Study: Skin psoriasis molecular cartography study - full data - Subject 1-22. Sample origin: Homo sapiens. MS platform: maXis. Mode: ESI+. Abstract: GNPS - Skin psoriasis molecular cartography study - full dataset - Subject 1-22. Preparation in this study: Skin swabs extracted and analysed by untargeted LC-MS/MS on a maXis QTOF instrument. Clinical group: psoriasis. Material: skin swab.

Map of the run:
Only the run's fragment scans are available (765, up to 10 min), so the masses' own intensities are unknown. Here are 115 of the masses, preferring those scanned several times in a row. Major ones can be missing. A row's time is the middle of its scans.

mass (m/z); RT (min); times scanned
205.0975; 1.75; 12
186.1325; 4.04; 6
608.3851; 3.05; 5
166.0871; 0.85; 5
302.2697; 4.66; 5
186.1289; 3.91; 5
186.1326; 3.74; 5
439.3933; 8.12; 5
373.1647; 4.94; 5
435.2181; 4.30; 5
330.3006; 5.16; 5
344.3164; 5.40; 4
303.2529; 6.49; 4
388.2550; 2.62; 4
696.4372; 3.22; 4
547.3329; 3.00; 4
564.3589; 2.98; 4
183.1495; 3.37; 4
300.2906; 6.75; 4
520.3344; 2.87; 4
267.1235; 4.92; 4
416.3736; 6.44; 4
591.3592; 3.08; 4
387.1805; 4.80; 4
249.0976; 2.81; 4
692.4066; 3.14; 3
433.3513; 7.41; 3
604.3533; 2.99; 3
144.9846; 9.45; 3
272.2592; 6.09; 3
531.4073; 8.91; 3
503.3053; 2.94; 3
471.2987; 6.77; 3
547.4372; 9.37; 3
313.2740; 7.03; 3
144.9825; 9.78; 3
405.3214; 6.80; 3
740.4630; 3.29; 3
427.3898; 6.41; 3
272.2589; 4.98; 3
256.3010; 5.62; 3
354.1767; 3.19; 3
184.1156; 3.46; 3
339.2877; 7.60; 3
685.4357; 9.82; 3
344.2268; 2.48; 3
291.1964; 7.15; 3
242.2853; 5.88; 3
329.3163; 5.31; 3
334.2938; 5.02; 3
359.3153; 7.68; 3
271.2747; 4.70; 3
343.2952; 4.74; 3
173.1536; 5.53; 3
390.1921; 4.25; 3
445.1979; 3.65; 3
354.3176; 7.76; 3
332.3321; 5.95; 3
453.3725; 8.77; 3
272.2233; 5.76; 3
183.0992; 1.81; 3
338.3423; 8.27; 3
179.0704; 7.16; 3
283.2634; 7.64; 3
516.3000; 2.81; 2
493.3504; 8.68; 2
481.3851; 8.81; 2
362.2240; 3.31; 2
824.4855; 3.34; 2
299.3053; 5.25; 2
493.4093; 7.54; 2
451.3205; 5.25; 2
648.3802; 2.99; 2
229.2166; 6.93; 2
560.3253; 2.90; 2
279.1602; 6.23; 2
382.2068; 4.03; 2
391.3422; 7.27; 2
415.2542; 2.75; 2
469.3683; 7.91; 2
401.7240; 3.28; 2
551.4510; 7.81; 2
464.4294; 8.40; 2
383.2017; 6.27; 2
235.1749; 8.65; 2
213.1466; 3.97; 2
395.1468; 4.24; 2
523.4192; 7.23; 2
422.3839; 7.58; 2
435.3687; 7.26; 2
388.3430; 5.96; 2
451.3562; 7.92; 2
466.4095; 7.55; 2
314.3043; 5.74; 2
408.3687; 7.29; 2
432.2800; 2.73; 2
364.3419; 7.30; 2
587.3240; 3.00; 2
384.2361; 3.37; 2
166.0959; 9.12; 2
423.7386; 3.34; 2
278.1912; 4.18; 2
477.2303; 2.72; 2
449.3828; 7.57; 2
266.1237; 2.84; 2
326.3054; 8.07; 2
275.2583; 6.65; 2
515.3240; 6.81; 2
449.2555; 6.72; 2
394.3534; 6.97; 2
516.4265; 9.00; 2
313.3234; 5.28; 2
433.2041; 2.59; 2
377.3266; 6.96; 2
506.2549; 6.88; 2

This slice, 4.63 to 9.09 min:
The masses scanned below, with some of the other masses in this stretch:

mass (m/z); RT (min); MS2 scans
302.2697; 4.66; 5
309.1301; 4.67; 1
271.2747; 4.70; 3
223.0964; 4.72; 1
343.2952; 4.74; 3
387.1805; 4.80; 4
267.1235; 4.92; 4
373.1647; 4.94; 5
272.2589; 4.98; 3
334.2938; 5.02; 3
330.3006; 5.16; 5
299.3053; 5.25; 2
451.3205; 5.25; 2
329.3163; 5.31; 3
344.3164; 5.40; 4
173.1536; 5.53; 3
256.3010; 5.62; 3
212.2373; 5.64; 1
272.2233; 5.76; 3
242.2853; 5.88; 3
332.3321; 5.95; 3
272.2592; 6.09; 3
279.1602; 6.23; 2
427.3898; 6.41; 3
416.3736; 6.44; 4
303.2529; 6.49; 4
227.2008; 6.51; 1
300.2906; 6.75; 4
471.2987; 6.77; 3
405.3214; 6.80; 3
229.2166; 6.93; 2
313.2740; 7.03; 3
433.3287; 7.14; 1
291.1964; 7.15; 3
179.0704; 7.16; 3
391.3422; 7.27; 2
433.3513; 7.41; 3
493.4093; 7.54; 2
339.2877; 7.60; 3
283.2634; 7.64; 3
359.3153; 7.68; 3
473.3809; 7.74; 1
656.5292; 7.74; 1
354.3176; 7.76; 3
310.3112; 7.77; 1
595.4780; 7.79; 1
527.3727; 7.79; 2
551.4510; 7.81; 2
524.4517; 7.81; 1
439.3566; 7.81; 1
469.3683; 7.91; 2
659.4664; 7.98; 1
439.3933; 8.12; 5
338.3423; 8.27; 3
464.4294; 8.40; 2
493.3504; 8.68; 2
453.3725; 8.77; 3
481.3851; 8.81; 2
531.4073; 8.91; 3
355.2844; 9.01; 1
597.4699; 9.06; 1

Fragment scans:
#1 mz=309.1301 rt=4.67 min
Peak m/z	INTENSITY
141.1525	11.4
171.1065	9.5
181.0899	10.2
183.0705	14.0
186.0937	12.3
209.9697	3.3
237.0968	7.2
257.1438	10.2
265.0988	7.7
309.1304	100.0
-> Tentative composition C14H22NaO6+. Another ion of the same compound would help confirm this.

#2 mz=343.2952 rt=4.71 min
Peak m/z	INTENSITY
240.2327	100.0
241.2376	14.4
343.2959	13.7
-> The ion is C19H39N2O3+. Confidence 1.00. Likely class: Carboxylic acids and derivatives.
Fragment ions:
  240.2327 = C15H30NO+
  343.2959 = precursor

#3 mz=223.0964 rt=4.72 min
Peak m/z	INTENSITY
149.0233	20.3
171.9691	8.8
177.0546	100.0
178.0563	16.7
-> Likely Diethyl phthalate, CCOC(=O)c1ccccc1C(=O)OCC (C12H14O4, [M+H]+). Confidence 0.80. Likely class: Benzene and substituted derivatives.
Fragment ions:
  149.0233 = C8H5O3+ loss of C4H10O
  177.0546 = C10H9O3+ loss of C2H6O
Possible structures for C12H14O4 [M+H]+ (probability):
  Diethyl phthalate, CCOC(=O)c1ccccc1C(=O)OCC (0.80)
  3,3-diethoxy-2-benzofuran-1-one, CCOC1(OCC)OC(=O)c2ccccc21 (0.07)
  not listed (0.13)

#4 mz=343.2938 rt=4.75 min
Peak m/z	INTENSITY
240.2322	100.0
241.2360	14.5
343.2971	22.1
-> The ion is C19H39N2O3+. Confidence 1.00. Likely class: Carboxylic acids and derivatives.
Fragment ions:
  240.2322 = C15H30NO+
  343.2971 = precursor

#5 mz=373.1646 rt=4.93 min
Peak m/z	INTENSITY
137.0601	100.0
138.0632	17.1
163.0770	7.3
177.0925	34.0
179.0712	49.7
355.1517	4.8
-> Tentative composition C21H25O6+. Another ion of the same compound would help confirm this. Confidence 0.87.
Fragment ions:
  137.0601 = C8H9O2+
  179.0712 = C10H11O3+
  355.1517 = C21H23O5+ loss of H2O

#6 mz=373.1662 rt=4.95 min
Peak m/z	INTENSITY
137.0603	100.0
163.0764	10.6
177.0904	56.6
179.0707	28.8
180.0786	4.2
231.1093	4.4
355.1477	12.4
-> Putatively Tetrahydrocurcumin (C21H24O6, [M+H]+): C(C(=O)CCc1ccc(O)c(OC)c1)C(=O)CCc1ccc(O)c(OC)c1.
Fragment ions:
  137.0603 = C8H9O2+ (*Cc1ccc(O)c(OC)c1)
  163.0764 = C10H11O2+
  177.0904 = C11H13O2+
  179.0707 = C10H11O3+ (*C(=O)CCc1ccc(O)c(OC)c1)

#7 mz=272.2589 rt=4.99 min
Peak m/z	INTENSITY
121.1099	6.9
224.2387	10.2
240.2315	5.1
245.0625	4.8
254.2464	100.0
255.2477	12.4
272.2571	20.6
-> Ion C16H34NO2+, likely [M+H]+ of C16H33NO2; structure open. Confidence 0.98.
Fragment ions:
  224.2387 = C15H30N+ loss of CH4O2
  240.2315 = C15H30NO+ loss of CH4O
  254.2464 = C16H32NO+ loss of H2O
  272.2571 = precursor

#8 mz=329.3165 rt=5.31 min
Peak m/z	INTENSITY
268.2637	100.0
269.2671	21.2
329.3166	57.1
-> Ion C19H41N2O2+, likely [M+H]+ of C19H40N2O2; structure open. Confidence 0.96.
Fragment ions:
  268.2637 = C17H34NO+ loss of C2H7NO
  329.3166 = precursor
Possible structures for C19H40N2O2 [M+H]+ (probability):
  N,N-dimethyl-3-(tetradecanoylamino)propan-1-amine oxide, CCCCCCCCCCCCCC(=O)NCCC[N+](C)(C)[O-] (0.46)
  not listed (0.54)

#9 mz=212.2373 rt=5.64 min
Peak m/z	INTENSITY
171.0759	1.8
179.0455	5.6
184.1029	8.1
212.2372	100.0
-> Tentative composition C14H30N+.

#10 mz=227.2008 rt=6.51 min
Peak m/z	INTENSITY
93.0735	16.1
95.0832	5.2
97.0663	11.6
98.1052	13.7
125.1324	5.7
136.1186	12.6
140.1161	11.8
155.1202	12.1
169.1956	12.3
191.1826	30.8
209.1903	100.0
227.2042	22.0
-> Tentatively delta-Tetradecalactone, CCCCCCCCCC1CCCC(=O)O1 or a related isomer (C14H26O2, [M+H]+). Confidence 0.52. Likely class: Lactones.
Fragment ions:
  125.1324 = C9H17+
  169.1956 = C12H25+ loss of C2H2O2
  209.1903 = C14H25O+ loss of H2O
Possible structures for C14H26O2 [M+H]+ (probability):
  delta-Tetradecalactone, CCCCCCCCCC1CCCC(=O)O1 (0.36)
  5-(5-methylnonyl)oxolan-2-one, CCCCC(C)CCCCC1CCC(=O)O1 (0.06)
  not listed (0.58)

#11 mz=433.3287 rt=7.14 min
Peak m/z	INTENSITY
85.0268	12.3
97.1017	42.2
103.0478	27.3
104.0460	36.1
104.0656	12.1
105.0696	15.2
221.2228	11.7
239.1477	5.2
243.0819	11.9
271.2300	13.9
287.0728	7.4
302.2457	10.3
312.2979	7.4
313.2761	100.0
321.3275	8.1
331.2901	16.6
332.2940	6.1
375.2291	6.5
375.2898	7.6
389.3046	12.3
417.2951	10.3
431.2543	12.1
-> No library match. No confident formula. By mass alone: 105.0696 C8H9+, 97.1017 C7H13+.

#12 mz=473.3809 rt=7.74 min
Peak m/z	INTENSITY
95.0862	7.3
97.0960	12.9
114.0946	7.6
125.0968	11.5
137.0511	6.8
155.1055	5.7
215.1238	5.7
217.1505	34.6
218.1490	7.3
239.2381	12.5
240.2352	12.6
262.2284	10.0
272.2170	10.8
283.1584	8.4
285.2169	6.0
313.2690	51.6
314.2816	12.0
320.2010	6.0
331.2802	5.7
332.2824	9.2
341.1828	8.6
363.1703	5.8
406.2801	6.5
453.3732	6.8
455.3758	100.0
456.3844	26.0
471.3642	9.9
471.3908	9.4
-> The ion is C27H53O6+. This scan alone may not settle the call.

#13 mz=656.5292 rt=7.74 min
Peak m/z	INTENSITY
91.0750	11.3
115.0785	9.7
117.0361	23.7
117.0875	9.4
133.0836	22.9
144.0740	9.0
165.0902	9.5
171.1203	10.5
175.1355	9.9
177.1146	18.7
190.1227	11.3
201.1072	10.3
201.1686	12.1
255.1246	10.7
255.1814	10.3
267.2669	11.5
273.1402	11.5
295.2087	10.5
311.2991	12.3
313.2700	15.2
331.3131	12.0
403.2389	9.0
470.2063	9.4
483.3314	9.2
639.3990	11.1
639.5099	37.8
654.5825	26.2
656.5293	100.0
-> Tentative composition C34H74NO10+. This scan alone may not settle the call.

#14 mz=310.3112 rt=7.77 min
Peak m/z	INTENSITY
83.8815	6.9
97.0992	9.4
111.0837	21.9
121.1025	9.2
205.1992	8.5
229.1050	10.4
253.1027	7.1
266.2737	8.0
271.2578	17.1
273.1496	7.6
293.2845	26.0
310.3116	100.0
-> Tentative composition C20H40NO+.

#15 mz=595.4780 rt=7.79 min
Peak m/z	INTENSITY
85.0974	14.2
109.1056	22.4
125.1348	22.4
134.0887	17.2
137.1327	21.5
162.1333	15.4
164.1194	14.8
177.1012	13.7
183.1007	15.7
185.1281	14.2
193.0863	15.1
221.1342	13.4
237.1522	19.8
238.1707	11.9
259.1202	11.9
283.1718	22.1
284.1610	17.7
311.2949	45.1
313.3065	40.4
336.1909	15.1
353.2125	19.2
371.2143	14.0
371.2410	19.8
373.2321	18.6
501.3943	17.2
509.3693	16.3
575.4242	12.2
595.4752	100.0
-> Tentative composition C32H67O9+. This scan alone may not settle the call. Some main peaks are unassigned, so the spectrum may be mixed.

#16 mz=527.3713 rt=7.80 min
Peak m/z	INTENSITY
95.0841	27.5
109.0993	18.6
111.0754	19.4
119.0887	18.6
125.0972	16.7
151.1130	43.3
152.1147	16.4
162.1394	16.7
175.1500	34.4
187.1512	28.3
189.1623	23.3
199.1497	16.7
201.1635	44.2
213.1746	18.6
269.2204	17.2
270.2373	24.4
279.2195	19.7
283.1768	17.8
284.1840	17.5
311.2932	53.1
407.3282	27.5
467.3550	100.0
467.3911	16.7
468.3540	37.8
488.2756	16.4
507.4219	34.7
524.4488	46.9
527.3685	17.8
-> Tentative composition C33H51O5+. Some main peaks are unassigned, so the spectrum may be mixed.

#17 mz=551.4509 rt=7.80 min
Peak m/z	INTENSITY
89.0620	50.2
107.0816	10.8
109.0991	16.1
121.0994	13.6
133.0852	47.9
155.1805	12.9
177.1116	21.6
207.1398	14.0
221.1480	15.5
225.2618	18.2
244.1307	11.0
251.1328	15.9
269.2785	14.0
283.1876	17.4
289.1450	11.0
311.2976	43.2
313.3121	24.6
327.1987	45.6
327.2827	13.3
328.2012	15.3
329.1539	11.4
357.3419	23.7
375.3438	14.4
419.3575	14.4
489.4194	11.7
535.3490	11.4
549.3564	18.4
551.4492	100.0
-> Ion C30H63O8+, likely [M+H]+ of C30H62O8; structure open.

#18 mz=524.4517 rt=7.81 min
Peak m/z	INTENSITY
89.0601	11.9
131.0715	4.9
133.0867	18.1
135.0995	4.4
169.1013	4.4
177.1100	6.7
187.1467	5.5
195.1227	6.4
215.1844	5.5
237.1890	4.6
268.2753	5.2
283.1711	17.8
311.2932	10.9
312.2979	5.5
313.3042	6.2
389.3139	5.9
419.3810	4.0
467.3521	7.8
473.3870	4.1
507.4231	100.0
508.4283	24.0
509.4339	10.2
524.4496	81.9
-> Tentative composition C28H62NO7+. Confidence 0.58.
Fragment ions:
  169.1013 = C13H13+
  187.1467 = C14H19+
  195.1227 = C8H19O5+
  507.4231 = C28H59O7+ loss of NH3
  524.4496 = precursor
Possible structures for C28H58O7 [M+NH4]+ (probability):
  CCCCCCCCCCCCCCCCOCCOCCOCCOCCOCCOCCO (0.43)
  not listed (0.57)

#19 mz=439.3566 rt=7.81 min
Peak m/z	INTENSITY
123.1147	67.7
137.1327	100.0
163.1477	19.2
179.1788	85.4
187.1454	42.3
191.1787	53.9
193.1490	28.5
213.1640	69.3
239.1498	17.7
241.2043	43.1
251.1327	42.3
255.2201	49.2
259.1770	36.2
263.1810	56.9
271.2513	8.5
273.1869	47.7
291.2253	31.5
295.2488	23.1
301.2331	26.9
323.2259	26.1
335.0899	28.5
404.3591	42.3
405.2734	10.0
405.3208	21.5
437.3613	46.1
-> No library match. No confident formula. By mass alone: 163.1477 C12H19+, 137.1327 C10H17+.

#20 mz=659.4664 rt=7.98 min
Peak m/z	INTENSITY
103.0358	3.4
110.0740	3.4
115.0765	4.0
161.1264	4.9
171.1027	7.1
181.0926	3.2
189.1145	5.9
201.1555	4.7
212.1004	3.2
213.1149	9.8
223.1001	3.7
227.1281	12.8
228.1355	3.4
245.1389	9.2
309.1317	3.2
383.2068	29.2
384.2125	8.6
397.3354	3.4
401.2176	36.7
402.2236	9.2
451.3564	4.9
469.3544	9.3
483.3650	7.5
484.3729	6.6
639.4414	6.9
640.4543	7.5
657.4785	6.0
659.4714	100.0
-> Tentative composition C34H68NaO10+. Another ion of the same compound would help confirm this.

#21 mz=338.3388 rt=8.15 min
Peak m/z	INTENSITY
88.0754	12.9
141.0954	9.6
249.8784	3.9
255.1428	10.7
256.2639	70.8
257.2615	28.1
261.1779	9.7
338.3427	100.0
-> Tentatively N-cyclohexylhexadecanamide, CCCCCCCCCCCCCCCC(=O)NC1CCCCC1 or a related isomer (C22H43NO, [M+H]+). This scan alone may not settle the call. Confidence 0.65.
Fragment ions:
  88.0754 = C4H10NO+
  256.2639 = C16H34NO+ loss of C6H10
  338.3427 = precursor

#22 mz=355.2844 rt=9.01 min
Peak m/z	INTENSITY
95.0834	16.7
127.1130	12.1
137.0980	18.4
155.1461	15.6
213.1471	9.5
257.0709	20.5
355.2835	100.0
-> Tentative composition C21H39O4+.

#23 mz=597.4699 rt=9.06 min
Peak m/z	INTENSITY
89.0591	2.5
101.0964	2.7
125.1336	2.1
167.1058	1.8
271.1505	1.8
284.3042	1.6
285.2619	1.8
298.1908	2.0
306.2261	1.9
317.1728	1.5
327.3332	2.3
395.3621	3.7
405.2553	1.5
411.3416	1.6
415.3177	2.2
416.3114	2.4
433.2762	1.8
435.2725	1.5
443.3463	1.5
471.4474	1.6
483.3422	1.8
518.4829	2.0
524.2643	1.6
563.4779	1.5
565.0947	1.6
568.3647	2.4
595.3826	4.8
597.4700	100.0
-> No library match. No confident formula. By mass alone: 125.1336 C9H17+, 89.0591 C4H9O2+.

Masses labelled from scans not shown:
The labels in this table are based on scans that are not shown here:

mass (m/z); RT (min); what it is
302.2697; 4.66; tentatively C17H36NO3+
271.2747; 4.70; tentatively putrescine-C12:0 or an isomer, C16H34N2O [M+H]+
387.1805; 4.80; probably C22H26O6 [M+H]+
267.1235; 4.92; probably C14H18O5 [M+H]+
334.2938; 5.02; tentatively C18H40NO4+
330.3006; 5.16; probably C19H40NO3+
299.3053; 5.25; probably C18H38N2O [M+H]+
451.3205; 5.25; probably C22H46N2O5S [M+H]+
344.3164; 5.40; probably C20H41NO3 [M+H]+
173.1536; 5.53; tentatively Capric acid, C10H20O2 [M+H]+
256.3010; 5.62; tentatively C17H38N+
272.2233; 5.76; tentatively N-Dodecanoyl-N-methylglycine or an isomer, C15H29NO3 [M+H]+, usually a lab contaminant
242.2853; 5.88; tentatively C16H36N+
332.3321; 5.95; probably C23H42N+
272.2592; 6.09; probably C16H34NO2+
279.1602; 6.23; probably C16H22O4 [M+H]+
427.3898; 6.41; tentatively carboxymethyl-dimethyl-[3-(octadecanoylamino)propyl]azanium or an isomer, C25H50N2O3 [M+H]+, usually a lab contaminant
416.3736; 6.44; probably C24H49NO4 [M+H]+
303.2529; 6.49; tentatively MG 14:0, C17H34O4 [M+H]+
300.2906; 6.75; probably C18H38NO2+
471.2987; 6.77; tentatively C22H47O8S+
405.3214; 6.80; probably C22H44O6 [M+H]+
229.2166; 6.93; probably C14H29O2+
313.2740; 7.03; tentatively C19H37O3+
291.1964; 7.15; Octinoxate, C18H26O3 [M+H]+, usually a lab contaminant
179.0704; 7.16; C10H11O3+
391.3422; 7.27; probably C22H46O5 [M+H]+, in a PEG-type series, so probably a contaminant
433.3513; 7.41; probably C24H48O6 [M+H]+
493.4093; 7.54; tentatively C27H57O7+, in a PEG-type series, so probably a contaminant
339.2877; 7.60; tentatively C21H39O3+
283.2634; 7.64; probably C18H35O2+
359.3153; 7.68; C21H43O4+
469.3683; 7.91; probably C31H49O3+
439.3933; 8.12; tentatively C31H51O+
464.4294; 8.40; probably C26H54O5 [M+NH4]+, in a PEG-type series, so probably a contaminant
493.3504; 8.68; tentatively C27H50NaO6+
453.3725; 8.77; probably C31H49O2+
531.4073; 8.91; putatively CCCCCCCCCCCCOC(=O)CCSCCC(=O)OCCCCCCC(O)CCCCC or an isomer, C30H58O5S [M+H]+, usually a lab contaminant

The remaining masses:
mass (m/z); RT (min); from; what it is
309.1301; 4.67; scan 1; tentatively C14H22NaO6+
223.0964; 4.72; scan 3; likely Diethyl phthalate, C12H14O4 [M+H]+, usually a lab contaminant
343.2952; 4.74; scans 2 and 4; C19H39N2O3+
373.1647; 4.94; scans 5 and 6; putatively Tetrahydrocurcumin, C21H24O6 [M+H]+
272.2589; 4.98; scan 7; probably C16H33NO2 [M+H]+
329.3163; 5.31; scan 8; probably C19H40N2O2 [M+H]+
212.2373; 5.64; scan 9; tentatively C14H30N+
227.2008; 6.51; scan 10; tentatively delta-Tetradecalactone or an isomer, C14H26O2 [M+H]+
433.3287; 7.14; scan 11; unknown
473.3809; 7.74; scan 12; probably C27H53O6+
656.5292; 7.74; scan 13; tentatively C34H74NO10+
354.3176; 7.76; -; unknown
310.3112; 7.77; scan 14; tentatively C20H40NO+
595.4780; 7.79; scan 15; tentatively C32H67O9+ (the spectrum may be mixed), in a PEG-type series, so probably a contaminant
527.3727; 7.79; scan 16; tentatively C33H51O5+ (the spectrum may be mixed)
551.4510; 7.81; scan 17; probably C30H62O8 [M+H]+, in a PEG-type series, so probably a contaminant
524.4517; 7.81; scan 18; tentatively C28H62NO7+
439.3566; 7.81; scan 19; unknown
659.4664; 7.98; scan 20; tentatively C34H68NaO10+
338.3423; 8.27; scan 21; tentatively N-cyclohexylhexadecanamide or an isomer, C22H43NO [M+H]+, usually a lab contaminant
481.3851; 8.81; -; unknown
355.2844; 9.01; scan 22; tentatively C21H39O4+
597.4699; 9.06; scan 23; unknown